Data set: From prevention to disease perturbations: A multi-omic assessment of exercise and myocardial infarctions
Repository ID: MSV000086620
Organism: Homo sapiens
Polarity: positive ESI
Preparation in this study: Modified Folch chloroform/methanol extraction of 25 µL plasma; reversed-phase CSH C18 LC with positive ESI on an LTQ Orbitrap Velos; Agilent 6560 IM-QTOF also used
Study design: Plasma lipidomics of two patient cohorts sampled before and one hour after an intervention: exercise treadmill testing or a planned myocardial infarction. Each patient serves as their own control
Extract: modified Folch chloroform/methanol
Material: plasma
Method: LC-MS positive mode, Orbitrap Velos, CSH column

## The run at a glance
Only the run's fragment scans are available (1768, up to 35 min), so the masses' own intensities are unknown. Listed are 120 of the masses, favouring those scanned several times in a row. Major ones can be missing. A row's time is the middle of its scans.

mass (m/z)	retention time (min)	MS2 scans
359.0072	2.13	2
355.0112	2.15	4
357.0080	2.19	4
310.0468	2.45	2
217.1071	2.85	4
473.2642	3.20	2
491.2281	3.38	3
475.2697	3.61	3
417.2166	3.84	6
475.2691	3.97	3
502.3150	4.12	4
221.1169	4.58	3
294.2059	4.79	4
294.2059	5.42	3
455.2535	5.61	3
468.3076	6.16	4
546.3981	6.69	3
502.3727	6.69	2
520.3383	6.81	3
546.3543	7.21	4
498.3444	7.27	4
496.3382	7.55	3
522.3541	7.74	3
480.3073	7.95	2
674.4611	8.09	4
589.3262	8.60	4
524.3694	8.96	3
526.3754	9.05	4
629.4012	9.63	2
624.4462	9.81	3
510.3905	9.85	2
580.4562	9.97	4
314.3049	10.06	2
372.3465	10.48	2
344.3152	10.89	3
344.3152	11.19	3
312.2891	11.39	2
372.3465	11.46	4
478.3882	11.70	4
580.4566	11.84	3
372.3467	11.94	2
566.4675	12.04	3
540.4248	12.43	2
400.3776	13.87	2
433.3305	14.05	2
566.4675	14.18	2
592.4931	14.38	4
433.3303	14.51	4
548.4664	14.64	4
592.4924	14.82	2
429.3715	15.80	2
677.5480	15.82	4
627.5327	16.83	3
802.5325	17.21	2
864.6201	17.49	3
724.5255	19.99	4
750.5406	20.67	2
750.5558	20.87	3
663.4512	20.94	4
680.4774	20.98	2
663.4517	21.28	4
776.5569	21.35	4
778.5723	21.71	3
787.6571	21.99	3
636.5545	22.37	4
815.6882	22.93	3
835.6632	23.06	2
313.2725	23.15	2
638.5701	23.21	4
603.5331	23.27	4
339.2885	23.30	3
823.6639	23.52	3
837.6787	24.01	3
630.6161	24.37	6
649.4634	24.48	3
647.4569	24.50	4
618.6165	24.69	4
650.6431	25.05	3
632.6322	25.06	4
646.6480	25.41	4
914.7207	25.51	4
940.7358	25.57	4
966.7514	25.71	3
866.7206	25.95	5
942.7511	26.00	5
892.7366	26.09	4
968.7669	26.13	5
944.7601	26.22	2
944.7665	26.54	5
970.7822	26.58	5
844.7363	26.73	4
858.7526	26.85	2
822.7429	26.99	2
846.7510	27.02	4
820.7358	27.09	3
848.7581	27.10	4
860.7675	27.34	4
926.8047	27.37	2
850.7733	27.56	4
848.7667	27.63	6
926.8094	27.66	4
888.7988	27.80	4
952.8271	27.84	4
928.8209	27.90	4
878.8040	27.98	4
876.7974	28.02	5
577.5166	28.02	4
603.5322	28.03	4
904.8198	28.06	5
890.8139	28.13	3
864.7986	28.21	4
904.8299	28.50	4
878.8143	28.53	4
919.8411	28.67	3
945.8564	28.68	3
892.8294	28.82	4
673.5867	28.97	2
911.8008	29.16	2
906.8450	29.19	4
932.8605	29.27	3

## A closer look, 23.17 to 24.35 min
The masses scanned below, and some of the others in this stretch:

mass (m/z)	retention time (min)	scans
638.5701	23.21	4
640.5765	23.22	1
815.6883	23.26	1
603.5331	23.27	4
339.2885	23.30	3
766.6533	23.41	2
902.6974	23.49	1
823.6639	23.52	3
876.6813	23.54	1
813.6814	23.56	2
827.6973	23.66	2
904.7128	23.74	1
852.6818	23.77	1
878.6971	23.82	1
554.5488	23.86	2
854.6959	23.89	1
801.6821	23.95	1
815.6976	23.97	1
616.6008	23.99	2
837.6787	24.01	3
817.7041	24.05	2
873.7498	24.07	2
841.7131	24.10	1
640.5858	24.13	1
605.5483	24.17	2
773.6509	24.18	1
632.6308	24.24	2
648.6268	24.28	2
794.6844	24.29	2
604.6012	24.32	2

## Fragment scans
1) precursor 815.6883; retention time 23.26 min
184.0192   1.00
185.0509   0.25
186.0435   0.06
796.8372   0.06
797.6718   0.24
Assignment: Ion formula probably C47H94N2O6P+. The selected precursor is its M+2 isotope peak.

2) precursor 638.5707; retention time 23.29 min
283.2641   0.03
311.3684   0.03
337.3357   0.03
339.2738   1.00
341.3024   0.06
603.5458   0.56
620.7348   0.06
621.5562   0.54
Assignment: The ion is C39H76NO5+. A better scan would help confirm this. Much of the strong signal is not assigned to this ion.

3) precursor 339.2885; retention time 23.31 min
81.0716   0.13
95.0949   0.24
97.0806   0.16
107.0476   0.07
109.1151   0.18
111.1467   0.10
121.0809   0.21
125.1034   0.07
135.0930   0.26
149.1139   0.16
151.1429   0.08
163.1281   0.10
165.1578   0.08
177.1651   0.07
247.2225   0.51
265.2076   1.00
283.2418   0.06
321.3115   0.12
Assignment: The ion is C21H39O3+. A better scan would help confirm this. Much of the strong signal is not assigned to this ion.

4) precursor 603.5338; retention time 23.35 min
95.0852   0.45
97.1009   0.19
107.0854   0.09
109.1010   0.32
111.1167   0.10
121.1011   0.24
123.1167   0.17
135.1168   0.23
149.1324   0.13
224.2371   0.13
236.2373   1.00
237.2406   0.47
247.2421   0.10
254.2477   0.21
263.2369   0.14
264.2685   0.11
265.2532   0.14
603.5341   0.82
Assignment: The ion is C39H71O4+. Likely class: Glycerolipids.
Peak assignments:
- 603.5341 = C39H71O4+ precursor
- 265.2532 = C18H33O+
- 263.2369 = C18H31O+
- 247.2421 = C18H31+
- 149.1324 = C11H17+
- 135.1168 = C10H15+
- 123.1167 = C9H15+
- 121.1011 = C9H13+
- 111.1167 = C8H15+
- 109.1010 = C8H13+
- 107.0854 = C8H11+
- 97.1009 = C7H13+
- 95.0852 = C7H11+

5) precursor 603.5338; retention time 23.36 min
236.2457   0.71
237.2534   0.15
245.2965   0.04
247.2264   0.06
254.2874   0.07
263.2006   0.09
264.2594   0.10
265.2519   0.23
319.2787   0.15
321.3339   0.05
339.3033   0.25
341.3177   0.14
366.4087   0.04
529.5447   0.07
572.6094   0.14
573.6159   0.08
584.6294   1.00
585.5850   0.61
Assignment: Ion formula probably C39H71O4+. A better scan would help confirm this. Much of the strong signal is not assigned to this ion.

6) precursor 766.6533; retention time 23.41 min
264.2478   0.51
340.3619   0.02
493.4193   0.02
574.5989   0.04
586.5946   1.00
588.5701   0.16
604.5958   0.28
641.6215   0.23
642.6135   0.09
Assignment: Ion formula probably C46H88NO7+.

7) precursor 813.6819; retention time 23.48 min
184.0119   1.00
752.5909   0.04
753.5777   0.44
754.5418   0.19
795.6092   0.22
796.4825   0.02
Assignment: Ion formula probably C47H94N2O6P+. A better scan would help confirm this.

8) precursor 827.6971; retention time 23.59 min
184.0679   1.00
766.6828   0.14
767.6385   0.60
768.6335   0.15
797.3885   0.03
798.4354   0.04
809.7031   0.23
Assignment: Ion formula probably C48H96N2O6P+. A better scan would help confirm this.

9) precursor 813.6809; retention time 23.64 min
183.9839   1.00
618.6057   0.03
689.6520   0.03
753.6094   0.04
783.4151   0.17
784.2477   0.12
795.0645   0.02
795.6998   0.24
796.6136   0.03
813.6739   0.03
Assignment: Ion formula probably C47H94N2O6P+. A better scan would help confirm this. Much of the strong signal is not assigned to this ion.

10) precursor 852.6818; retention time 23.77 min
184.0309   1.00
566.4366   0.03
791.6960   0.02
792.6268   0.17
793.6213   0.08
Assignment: Ion formula probably C50H95NO7P+. A better scan would help confirm this.
Peak assignments:
- 792.6268 = C47H87NO6P+

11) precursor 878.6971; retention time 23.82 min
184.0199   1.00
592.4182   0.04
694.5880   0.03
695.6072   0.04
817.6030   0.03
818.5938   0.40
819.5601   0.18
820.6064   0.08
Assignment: Ion formula probably C52H97NO7P+. Much of the strong signal is not assigned to this ion.

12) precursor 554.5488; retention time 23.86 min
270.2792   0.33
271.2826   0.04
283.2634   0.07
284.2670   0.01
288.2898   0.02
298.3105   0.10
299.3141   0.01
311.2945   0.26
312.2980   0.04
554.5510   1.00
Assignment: Ion formula probably C35H72NO3+. A better scan would help confirm this.
Peak assignments:
- 554.5510 = C35H72NO3+ precursor
- 311.2945 = C20H39O2+
- 298.3105 = C19H40NO+
- 288.2898 = C17H38NO2+
- 283.2634 = C18H35O2+
- 270.2792 = C17H36NO+

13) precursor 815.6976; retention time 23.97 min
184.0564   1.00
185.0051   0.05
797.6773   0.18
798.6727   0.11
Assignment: Ion formula probably C47H96N2O6P+. Much of the strong signal is not assigned to this ion.

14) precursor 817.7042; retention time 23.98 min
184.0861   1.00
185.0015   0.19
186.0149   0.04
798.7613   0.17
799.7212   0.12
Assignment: Ion formula probably C47H96N2O6P+. The selected precursor is its M+2 isotope peak.

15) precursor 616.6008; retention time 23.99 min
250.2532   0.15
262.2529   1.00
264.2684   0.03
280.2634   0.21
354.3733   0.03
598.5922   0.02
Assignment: The ion is C41H78NO2+. Likely class: Fatty Acyls.
Peak assignments:
- 280.2634 = C18H34NO+
- 262.2529 = C18H32N+
- 250.2532 = C17H32N+

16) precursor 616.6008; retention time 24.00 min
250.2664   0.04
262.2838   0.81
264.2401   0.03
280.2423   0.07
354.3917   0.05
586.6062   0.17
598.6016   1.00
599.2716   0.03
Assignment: Ion formula probably C41H78NO2+. A better scan would help confirm this. Much of the strong signal is not assigned to this ion.

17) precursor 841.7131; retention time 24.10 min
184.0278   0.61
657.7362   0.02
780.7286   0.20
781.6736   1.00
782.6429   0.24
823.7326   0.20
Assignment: Ion formula probably C49H98N2O6P+. A better scan would help confirm this.

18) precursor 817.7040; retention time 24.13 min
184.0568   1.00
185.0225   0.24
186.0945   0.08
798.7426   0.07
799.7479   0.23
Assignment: Ion formula probably C47H96N2O6P+. The selected precursor is its M+2 isotope peak.

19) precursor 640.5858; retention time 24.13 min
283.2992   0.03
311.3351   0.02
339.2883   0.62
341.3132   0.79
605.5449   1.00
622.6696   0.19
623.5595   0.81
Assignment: The ion is C39H78NO5+.

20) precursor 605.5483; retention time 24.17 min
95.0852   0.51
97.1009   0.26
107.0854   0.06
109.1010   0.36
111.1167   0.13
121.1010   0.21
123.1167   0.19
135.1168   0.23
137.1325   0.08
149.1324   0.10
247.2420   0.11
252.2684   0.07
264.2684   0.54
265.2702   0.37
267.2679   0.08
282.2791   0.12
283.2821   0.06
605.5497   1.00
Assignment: Ion formula probably C39H73O4+. A better scan would help confirm this.
Peak assignments:
- 605.5497 = C39H73O4+ precursor
- 267.2679 = C18H35O+
- 247.2420 = C18H31+
- 149.1324 = C11H17+
- 137.1325 = C10H17+
- 135.1168 = C10H15+
- 123.1167 = C9H15+
- 121.1010 = C9H13+
- 111.1167 = C8H15+
- 109.1010 = C8H13+
- 107.0854 = C8H11+
- 97.1009 = C7H13+
- 95.0852 = C7H11+

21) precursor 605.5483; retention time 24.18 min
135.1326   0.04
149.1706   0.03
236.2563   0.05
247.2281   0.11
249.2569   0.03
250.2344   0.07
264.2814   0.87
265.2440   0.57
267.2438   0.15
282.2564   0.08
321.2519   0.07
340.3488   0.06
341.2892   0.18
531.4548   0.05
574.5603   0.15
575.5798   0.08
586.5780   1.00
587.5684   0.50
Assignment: Ion formula probably C39H73O4+. A better scan would help confirm this. Much of the strong signal is not assigned to this ion.

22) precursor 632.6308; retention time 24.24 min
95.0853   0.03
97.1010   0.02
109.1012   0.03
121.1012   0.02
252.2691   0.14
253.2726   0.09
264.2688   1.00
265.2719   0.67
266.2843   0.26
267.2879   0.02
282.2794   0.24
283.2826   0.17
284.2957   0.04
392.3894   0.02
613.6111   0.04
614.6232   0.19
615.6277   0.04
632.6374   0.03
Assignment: The ion is C42H82NO2+. Likely class: Sphingolipids.
Peak assignments:
- 632.6374 = C42H82NO2+ precursor
- 614.6232 = C42H80NO+
- 284.2957 = C18H38NO+
- 282.2794 = C18H36NO+
- 266.2843 = C18H36N+
- 264.2688 = C18H34N+
- 252.2691 = C17H34N+

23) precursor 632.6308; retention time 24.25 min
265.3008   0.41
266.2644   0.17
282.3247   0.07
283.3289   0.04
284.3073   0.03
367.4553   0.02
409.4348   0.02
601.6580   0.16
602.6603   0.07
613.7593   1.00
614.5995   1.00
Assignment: The ion is C42H82NO2+. A better scan would help confirm this. Much of the strong signal is not assigned to this ion.

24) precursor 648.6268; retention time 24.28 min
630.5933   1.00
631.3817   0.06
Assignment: Ion formula probably C42H82NO3+.
Peak assignments:
- 630.5933 = C42H78O3+•

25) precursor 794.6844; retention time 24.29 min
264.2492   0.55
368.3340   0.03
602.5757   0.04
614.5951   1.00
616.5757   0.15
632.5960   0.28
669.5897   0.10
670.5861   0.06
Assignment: Ion formula probably C48H92NO7+. A better scan would help confirm this.

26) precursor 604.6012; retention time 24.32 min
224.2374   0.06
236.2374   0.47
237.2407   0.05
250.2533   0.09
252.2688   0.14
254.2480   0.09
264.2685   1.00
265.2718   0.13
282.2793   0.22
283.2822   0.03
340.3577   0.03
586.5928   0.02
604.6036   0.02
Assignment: Fragments are those of a ceramide. Mass fits Cer 40:1;O2, C40H79NO3, as [M+H-H2O]+.
Peak assignments:
- 604.6036 = C40H78NO2+ precursor
- 282.2793 = C18H36NO+
- 264.2685 = C18H34N+
- 254.2480 = C16H32NO+
- 252.2688 = C17H34N+
- 250.2533 = C17H32N+
- 236.2374 = C16H30N+
- 224.2374 = C15H30N+

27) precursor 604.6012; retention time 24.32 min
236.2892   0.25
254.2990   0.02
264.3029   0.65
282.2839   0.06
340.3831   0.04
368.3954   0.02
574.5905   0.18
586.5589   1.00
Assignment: The ion is C40H78NO2+. A better scan would help confirm this. Much of the strong signal is not assigned to this ion.

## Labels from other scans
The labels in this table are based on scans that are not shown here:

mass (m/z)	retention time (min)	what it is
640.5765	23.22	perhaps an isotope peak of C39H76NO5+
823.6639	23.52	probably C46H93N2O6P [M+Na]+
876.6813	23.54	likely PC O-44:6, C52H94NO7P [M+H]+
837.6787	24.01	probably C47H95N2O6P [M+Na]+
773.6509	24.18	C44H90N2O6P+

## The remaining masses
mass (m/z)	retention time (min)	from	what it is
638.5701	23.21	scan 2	probably C39H76NO5+ (the spectrum may be mixed)
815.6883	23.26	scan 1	perhaps an isotope peak of C47H94N2O6P+
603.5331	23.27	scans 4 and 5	C39H71O4+
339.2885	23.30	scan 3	probably C21H39O3+ (the spectrum may be mixed)
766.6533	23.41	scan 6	tentatively C46H88NO7+
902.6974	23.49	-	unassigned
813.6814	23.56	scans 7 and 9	tentatively C47H94N2O6P+
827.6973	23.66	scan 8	tentatively C48H96N2O6P+
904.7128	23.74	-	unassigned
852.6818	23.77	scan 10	tentatively C50H95NO7P+
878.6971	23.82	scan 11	tentatively C52H97NO7P+ (the spectrum may be mixed)
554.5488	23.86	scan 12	tentatively C35H72NO3+
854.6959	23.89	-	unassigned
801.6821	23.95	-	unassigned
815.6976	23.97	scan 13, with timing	probably [M+H]+ of the molecule that gives 837.6787 (C47H95N2O6P)
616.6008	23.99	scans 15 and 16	C41H78NO2+
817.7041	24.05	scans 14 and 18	perhaps an isotope peak of C47H96N2O6P+
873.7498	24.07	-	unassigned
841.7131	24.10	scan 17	tentatively C49H98N2O6P+
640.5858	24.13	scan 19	probably C39H78NO5+
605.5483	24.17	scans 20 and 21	tentatively C39H73O4+
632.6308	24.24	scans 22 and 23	C42H82NO2+
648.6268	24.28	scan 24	tentatively C42H82NO3+
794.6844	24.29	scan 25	tentatively C48H92NO7+
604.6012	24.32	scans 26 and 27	Cer 40:1;O2, C40H79NO3 [M+H-H2O]+

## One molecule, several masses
- At 24.01 min, 2 masses probably come from one molecule, C47H95N2O6P: 837.6787 [M+Na]+ and 815.6976 [M+H]+.